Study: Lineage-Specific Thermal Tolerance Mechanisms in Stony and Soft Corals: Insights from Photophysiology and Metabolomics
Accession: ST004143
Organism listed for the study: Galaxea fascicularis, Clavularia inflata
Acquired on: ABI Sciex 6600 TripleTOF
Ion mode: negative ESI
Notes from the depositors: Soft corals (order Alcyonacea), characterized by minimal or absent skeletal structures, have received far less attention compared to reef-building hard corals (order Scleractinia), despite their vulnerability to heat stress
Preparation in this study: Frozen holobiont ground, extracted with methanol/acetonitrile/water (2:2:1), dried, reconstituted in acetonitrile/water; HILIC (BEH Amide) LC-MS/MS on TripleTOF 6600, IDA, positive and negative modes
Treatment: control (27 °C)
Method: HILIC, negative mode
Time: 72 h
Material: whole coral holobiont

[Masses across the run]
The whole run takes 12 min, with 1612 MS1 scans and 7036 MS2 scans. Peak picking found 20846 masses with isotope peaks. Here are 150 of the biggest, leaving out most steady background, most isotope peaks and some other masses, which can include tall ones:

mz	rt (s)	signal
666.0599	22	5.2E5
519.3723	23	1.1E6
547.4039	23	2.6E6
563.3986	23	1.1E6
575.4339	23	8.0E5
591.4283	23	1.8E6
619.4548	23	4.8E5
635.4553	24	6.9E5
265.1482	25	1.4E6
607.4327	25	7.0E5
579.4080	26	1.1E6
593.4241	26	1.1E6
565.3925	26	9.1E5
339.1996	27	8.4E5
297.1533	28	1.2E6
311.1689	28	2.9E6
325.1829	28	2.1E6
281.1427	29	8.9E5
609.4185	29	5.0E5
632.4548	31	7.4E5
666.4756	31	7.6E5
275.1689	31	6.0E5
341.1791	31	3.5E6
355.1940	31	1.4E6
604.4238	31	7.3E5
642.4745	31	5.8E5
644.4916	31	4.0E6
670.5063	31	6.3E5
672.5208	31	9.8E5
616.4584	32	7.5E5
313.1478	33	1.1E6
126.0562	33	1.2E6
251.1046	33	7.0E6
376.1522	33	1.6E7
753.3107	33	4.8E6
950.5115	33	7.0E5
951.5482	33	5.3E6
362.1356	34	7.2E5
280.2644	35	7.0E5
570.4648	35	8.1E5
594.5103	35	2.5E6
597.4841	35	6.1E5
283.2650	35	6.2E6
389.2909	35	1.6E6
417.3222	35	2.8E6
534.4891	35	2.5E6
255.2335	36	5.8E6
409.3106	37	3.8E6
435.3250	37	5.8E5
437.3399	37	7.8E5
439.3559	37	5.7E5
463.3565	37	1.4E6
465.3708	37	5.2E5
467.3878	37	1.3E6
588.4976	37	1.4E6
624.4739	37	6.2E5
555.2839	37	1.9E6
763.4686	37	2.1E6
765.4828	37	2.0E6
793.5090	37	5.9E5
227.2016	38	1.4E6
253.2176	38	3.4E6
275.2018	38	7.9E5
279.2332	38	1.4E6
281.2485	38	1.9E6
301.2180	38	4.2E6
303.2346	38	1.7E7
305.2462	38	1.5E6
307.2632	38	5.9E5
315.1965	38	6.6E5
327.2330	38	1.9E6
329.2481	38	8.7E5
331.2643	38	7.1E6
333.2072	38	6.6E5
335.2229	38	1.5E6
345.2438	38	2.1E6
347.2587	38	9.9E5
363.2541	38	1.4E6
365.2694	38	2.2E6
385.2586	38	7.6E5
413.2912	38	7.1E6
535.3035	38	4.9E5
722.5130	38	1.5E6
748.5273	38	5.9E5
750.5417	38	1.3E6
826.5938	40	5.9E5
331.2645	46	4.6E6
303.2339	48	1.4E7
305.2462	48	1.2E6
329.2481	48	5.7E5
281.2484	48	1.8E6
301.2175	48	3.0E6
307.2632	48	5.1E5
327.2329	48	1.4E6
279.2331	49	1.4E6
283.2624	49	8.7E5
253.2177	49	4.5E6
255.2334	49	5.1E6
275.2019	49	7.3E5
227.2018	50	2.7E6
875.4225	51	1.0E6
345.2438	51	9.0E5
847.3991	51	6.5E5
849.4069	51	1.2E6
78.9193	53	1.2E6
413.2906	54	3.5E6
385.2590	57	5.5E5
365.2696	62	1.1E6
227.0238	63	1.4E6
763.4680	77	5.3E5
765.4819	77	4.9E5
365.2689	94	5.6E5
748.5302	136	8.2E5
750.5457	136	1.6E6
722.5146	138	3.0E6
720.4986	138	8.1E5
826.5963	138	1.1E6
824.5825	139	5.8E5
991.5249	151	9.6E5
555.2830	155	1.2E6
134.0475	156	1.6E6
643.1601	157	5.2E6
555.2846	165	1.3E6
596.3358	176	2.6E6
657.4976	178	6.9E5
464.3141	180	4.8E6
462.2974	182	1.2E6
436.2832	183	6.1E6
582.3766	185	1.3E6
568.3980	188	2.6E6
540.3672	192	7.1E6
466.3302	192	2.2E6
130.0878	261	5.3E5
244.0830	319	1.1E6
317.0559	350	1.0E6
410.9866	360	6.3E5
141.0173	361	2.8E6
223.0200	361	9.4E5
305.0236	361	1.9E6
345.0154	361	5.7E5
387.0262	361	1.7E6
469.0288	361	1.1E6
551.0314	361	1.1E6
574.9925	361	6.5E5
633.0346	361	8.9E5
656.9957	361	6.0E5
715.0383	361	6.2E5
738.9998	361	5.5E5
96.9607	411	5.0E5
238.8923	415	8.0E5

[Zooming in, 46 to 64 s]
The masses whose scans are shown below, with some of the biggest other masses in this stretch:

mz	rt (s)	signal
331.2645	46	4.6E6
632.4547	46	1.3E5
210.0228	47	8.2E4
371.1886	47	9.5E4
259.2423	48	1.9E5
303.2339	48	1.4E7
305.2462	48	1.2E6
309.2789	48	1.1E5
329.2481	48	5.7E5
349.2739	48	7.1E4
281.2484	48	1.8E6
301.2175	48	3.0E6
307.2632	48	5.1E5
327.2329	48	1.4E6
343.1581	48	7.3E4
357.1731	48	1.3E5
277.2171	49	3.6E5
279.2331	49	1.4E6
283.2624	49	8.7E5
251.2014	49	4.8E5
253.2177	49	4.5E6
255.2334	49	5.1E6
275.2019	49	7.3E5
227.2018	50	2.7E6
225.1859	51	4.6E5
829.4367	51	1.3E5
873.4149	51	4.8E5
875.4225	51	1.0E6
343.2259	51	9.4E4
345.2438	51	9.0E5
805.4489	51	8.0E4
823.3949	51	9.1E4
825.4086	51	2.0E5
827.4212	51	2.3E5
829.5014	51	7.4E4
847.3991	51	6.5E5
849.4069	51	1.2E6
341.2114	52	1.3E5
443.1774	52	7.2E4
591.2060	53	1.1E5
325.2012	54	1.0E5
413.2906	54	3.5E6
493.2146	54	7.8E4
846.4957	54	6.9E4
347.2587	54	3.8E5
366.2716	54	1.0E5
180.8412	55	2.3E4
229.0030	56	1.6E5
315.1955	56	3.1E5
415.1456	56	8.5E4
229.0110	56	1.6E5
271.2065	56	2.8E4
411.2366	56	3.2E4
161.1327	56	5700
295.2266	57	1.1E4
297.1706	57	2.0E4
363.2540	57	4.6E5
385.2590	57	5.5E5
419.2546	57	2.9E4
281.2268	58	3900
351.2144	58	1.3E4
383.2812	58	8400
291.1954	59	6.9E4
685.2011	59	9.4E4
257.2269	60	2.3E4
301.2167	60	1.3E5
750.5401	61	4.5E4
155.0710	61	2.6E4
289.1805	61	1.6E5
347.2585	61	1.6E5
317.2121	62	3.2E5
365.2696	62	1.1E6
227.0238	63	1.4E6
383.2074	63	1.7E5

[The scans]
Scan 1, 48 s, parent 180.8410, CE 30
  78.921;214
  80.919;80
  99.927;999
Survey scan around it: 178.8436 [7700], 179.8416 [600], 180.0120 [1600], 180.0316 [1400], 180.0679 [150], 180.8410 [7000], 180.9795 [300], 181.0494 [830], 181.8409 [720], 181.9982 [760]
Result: Likely inorganic or metal-containing ion.

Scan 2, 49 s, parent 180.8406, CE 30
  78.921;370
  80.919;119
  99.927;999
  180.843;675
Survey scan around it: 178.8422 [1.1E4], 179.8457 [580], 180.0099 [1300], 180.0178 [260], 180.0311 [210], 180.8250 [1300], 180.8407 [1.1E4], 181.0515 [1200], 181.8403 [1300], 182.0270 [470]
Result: Likely inorganic or metal-containing ion.

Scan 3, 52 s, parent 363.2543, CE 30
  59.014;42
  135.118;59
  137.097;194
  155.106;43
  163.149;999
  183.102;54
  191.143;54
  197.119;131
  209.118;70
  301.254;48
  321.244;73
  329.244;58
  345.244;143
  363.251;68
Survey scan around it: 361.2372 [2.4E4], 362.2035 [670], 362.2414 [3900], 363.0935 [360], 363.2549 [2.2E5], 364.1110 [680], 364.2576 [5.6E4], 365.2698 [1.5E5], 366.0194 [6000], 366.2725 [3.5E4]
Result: The ion is C22H35O4-.
Fragment ions: m/z 59.014 C2H3O2-; m/z 135.118 C10H15-; m/z 137.097 C9H13O-; m/z 163.149 C12H19-; m/z 183.102 C10H15O3-; m/z 191.143 C13H19O-; m/z 197.119 C11H17O3-; m/z 209.118 C12H17O3-; m/z 301.254 C21H33O- (loss of CH2O3); m/z 321.244 C20H33O3- (loss of C2H2O); m/z 345.244 C22H33O3- (loss of H2O); m/z 363.251 precursor

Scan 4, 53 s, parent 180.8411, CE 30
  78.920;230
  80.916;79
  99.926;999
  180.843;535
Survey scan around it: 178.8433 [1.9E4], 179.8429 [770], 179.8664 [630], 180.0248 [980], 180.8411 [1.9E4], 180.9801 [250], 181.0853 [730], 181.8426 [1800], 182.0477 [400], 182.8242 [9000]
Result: Likely inorganic or metal-containing ion.

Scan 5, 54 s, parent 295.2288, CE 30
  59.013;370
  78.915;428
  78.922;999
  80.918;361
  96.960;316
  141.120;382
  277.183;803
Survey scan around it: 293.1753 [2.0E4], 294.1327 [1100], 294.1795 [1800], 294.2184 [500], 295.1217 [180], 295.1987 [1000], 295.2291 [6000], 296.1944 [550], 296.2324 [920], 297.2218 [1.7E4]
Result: The ion is C18H31O3-. A better scan would help confirm this. Some main peaks are unassigned, so the spectrum may be mixed.

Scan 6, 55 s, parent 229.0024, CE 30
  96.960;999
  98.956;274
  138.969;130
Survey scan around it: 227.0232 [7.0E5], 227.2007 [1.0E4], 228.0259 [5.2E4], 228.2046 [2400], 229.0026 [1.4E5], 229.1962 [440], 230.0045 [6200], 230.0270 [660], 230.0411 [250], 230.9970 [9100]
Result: C5H9O8S-; most likely C5H10O8S as [M-H]-. No structure assigned.
Ranked candidates for C5H10O8S [M-H]-: O=S(=O)(O)OCC1OC(O)C(O)C1O, p=29%; O=C(CO)C(O)C(O)COS(=O)(=O)O (in silico), p=8%; O=S(=O)(O)OC1OC(CO)C(O)C1O, p=4%; none of these, p=59%
Fragment ions: m/z 96.960 HO4S-

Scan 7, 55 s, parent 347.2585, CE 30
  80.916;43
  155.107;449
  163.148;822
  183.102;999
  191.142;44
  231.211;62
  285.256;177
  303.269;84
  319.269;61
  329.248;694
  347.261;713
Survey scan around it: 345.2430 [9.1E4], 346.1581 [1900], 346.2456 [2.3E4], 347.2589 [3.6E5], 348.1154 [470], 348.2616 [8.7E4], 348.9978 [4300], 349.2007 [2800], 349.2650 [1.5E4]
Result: The ion is C22H35O3-. Class: Fatty Acyls.
Fragment ions: m/z 155.107 C9H15O2-; m/z 183.102 C10H15O3-; m/z 231.211 C17H27-; m/z 303.269 C21H35O- (loss of CO2); m/z 329.248 C22H33O2- (loss of H2O); m/z 347.261 precursor

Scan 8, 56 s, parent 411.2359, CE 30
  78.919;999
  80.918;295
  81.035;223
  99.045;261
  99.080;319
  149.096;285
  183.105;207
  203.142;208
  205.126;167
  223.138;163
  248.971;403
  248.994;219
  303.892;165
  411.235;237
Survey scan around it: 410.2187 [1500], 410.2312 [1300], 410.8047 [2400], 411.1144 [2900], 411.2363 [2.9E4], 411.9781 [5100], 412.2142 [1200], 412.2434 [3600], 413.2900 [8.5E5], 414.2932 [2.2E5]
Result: Ion formula probably C22H35O7-. A better scan would help confirm this. Some main peaks are unassigned, so the spectrum may be mixed.

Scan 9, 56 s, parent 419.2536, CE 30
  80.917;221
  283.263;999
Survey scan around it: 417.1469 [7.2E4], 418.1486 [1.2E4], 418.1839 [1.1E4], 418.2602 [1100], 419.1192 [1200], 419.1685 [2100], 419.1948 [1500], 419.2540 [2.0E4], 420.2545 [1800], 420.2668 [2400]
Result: Ion formula probably C21H40O6P-.
Ranked candidates for C21H41O6P [M-H]-: CPA(18:0/0:0), CCCCCCCCCCCCCCCCCC(=O)OCC1COP(=O)(O)O1, p=46%; none of these, p=54%
Fragment ions: m/z 283.263 C18H35O2-

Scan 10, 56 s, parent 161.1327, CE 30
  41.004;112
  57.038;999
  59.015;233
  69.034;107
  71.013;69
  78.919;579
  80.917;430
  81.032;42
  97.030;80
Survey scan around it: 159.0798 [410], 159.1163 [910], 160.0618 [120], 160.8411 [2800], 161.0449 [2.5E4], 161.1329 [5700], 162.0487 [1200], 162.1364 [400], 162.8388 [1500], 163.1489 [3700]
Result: The ion is C12H17-. Possibly formed in the source. Some main peaks are unassigned, so the spectrum may be mixed. The spectrum may be mixed.

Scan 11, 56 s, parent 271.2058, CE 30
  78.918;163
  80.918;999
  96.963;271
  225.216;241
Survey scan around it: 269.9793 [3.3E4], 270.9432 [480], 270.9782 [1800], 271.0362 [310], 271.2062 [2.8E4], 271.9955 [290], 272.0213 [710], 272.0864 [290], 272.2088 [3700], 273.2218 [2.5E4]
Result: Ion formula probably C19H27O-. This ion alone may not settle the call. Some main peaks are unassigned, so the spectrum may be mixed.

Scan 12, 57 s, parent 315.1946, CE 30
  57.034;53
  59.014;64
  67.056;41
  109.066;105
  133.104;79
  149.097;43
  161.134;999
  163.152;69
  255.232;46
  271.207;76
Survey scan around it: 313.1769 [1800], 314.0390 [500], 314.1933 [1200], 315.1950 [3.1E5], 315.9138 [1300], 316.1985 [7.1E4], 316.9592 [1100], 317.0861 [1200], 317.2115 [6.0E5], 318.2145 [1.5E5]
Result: Ion formula probably C20H27O3-. A better scan would help confirm this.
Ranked candidates for C20H28O3 [M-H]-: 15-deoxy-PGJ2, CCCCCC=CC=C1C(=O)C=CC1CC=CCCCC(=O)O, p=6%; 15-deoxy-Delta(12,14)-prostaglandin A2, CCCCCC=CC=C1C=CC(=O)C1CC=CCCCC(=O)O, p=4%; none of these, p=90%
Fragment ions: m/z 57.034 C3H5O-; m/z 59.014 C2H3O2-; m/z 67.056 C5H7-; m/z 109.066 C7H9O-; m/z 149.097 C10H13O-; m/z 161.134 C12H17-; m/z 271.207 C19H27O- (loss of CO2)

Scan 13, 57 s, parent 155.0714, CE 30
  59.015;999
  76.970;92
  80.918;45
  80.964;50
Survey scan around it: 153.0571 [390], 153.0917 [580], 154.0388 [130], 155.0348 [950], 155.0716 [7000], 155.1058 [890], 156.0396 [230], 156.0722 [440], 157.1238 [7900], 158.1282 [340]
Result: Ion formula probably C8H11O3-. Possibly formed in the source.

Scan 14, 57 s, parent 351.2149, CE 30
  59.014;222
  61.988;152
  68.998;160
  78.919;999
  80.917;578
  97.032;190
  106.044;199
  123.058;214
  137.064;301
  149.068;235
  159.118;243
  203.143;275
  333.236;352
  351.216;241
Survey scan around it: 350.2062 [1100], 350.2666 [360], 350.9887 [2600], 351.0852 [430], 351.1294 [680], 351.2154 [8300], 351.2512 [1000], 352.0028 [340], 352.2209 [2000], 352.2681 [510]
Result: Small ions: 159.118 C12H15-, 59.014 C2H3O2-. No confident formula. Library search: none.

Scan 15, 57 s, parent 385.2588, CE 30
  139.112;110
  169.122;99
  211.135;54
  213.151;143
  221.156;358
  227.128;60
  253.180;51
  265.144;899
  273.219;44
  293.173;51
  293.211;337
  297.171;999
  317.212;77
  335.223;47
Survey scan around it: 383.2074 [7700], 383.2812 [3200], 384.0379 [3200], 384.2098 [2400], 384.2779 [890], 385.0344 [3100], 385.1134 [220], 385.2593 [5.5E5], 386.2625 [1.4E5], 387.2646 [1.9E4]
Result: Candidate ion formulas, none certain: C21H37O6- 0.77. Top candidate: [M-H]- of C21H38O6. Under C21H37O6-: peaks explained: 335.223 C20H31O4-, 317.212 C20H29O3-, 297.171 C16H25O5-, 293.211 C18H29O3-, 253.180 C15H25O3-, 227.128 C12H19O4-, 221.156 C14H21O2-, 211.135 C12H19O3-. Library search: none.

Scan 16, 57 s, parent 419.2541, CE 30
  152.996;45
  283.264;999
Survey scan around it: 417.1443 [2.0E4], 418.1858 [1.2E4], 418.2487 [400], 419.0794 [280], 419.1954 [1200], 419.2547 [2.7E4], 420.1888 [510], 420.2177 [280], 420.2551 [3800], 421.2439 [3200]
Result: Ion formula probably C21H40O6P-.
Ranked candidates for C21H41O6P [M-H]-: CPA(18:0/0:0), CCCCCCCCCCCCCCCCCC(=O)OCC1COP(=O)(O)O1, p=46%; none of these, p=54%
Fragment ions: m/z 152.996 C3H6O5P-; m/z 283.264 C18H35O2-

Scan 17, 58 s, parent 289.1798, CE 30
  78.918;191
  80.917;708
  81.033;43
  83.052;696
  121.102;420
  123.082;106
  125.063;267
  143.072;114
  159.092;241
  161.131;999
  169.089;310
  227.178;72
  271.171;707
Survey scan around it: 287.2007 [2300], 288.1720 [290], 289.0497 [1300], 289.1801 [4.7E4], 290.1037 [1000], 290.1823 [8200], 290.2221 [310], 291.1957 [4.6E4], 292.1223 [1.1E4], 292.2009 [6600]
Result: The ion is C18H25O3-. A better scan would help confirm this.

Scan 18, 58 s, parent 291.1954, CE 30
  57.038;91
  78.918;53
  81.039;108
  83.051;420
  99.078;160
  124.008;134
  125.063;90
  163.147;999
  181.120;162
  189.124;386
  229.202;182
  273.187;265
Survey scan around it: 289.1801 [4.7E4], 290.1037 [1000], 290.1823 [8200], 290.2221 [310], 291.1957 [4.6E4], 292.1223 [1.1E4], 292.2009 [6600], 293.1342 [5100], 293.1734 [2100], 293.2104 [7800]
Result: Ion formula probably C18H27O3-. A better scan would help confirm this. Some main peaks are unassigned, so the spectrum may be mixed.

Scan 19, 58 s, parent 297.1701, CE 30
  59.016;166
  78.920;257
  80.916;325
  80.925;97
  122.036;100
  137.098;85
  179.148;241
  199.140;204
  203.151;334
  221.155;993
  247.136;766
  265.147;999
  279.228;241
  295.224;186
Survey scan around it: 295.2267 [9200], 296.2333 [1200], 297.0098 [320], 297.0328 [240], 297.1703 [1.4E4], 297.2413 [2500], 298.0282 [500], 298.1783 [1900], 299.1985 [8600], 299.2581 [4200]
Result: Ion formula probably C16H25O5-.

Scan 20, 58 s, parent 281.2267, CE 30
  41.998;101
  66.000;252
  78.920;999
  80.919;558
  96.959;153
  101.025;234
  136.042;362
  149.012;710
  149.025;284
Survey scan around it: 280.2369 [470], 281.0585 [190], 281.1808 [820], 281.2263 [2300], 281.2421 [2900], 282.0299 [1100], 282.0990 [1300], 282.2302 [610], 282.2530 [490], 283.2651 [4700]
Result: Ion formula probably C21H29-. This ion alone may not settle the call. Some main peaks are unassigned, so the spectrum may be mixed. The spectrum may be mixed.

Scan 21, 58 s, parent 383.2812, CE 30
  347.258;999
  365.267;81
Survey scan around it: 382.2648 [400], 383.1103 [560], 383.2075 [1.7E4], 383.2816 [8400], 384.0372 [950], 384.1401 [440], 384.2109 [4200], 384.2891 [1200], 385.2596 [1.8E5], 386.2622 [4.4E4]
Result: C22H39O5-; most likely C22H40O5 as [M-H]-. No structure assigned. Class: Fatty Acyls. The spectrum may be mixed.
Ranked candidates for C22H40O5 [M-H]-: CCCCC(C)CC(O)CCC1C(O)CC(=O)C1CCCCCCC(=O)O (in silico), p=7%; CCCCC(C)(O)CC=CC1C(O)CC(=O)C1CCCCCCC(O)CO, p=3%; CCCCC(C)(C)C(O)CCC1C(O)CC(=O)C1CCCCCCC(=O)O (in silico), p=3%; none of these, p=87%
Fragment ions: m/z 347.258 C22H35O3- (loss of 2 H2O)

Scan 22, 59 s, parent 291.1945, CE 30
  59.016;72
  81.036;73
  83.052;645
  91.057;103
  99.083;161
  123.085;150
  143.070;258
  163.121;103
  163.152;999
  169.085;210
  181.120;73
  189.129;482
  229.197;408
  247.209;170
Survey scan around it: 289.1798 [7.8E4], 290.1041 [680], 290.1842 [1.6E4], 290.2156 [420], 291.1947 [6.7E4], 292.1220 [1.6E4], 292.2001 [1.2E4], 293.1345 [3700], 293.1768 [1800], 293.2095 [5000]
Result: Ion formula probably C18H27O3-. A better scan would help confirm this.

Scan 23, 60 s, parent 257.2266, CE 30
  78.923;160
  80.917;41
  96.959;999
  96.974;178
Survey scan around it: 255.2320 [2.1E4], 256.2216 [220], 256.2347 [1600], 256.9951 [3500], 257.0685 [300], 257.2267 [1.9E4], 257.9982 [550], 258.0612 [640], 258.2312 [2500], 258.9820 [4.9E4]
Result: Ion formula probably C19H29-. Possibly formed in the source. Some main peaks are unassigned, so the spectrum may be mixed.

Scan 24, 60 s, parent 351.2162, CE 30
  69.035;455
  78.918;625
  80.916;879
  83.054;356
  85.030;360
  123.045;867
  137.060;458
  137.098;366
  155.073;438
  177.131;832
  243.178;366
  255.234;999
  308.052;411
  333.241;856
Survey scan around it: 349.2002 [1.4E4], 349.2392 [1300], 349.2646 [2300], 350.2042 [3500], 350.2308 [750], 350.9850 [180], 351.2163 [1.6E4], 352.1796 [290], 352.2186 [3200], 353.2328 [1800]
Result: Small ions: 137.098 C9H13O-, 85.030 C4H5O2-, 69.035 C4H5O-. No confident formula. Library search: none.

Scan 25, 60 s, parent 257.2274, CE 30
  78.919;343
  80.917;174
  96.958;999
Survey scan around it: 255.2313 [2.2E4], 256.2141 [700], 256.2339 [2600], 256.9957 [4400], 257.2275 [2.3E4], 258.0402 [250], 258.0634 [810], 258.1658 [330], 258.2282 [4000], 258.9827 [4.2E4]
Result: Ion formula probably C19H29-. Possibly formed in the source. Some main peaks are unassigned, so the spectrum may be mixed.

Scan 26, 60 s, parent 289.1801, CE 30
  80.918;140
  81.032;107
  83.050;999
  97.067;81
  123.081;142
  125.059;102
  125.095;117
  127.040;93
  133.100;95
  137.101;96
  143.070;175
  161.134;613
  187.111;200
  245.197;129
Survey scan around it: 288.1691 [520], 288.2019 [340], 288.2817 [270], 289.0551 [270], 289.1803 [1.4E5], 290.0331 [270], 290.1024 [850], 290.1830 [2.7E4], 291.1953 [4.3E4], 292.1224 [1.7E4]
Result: The ion is C18H25O3-. A better scan would help confirm this.
Fragment ions: m/z 83.050 C5H7O-; m/z 123.081 C8H11O-; m/z 127.040 C6H7O3-; m/z 143.070 C7H11O3-; m/z 161.134 C12H17-

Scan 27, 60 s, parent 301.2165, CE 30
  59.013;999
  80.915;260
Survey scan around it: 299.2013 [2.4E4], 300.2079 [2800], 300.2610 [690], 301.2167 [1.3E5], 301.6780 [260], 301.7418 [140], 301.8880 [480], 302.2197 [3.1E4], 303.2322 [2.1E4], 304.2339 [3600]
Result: Ion formula probably C20H29O2-. A better scan would help confirm this.
Fragment ions: m/z 59.013 C2H3O2-

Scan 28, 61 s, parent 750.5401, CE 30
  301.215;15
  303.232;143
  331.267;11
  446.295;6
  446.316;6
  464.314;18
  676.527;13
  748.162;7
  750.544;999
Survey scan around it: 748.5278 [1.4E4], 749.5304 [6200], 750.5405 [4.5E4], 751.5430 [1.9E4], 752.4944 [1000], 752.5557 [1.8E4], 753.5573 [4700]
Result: Likely the lipid PE O-38:5 (C43H78NO7P, [M-H]-).
Fragment ions: m/z 303.232 C20H31O2-; m/z 464.314 C23H47NO6P-; m/z 750.544 precursor

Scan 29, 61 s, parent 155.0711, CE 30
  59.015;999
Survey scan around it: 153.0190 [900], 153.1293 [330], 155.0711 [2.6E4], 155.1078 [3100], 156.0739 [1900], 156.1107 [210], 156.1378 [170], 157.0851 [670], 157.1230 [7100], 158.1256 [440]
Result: The ion is C8H11O3-. Possibly formed in the source.

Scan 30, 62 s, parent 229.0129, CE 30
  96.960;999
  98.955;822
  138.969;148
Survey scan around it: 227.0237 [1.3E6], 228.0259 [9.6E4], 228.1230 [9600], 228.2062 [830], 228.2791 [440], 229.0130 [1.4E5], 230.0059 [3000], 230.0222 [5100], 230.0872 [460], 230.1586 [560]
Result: Likely inorganic or metal-containing ion.

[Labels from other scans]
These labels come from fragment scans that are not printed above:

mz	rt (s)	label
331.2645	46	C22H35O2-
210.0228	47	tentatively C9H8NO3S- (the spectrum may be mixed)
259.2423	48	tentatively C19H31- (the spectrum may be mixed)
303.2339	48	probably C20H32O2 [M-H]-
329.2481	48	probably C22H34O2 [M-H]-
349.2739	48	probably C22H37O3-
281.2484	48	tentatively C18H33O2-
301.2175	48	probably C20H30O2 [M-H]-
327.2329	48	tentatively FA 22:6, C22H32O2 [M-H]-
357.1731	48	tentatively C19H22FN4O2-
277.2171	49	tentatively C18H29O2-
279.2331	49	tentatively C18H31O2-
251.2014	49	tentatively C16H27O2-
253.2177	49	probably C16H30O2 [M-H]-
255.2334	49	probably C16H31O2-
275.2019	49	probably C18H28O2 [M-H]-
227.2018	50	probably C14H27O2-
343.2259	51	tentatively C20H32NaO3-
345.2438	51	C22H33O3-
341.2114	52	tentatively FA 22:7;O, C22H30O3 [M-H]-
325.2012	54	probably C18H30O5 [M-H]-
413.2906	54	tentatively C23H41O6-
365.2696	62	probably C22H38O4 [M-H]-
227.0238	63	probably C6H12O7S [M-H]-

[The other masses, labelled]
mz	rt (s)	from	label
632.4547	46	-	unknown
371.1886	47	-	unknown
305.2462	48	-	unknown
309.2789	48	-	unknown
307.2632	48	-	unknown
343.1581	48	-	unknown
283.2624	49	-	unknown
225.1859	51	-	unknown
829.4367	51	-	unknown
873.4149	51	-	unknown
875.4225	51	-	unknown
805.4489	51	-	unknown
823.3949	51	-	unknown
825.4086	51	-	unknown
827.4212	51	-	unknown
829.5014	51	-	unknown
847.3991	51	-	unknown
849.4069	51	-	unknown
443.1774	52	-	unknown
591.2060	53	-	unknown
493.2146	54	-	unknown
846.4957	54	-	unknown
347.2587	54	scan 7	C22H35O3-
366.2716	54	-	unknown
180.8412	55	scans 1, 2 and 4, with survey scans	probably an isotope peak of 178.8437
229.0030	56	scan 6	probably C5H10O8S [M-H]-
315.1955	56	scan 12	tentatively C20H27O3-
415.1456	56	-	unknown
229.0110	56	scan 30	probably an inorganic or metal-containing ion
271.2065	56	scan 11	tentatively C19H27O- (the spectrum may be mixed)
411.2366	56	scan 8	tentatively C22H35O7- (the spectrum may be mixed)
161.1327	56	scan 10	probably C12H17- (the spectrum may be mixed)
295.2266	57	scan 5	probably C18H31O3- (the spectrum may be mixed)
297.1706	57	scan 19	tentatively C16H25O5-
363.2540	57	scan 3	C22H35O4-
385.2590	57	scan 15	unknown
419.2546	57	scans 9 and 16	tentatively C21H40O6P-
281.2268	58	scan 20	tentatively C21H29- (the spectrum may be mixed)
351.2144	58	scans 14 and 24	unknown
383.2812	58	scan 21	probably C22H40O5 [M-H]- (the spectrum may be mixed)
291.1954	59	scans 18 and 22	tentatively C18H27O3- (the spectrum may be mixed)
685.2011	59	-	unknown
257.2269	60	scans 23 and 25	tentatively C19H29- (the spectrum may be mixed)
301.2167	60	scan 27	tentatively C20H29O2-
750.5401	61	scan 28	likely PE O-38:5, C43H78NO7P [M-H]-
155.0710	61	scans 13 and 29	tentatively C8H11O3-
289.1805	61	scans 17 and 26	probably C18H25O3-
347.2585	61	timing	probably [M-H-H2O]- of the molecule that gives 365.2696 (C22H38O4)
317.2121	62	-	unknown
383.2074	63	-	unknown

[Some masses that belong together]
- At 62 s, 2 masses probably come from one molecule, C22H38O4: 365.2696 [M-H]- and 347.2585 [M-H-H2O]-.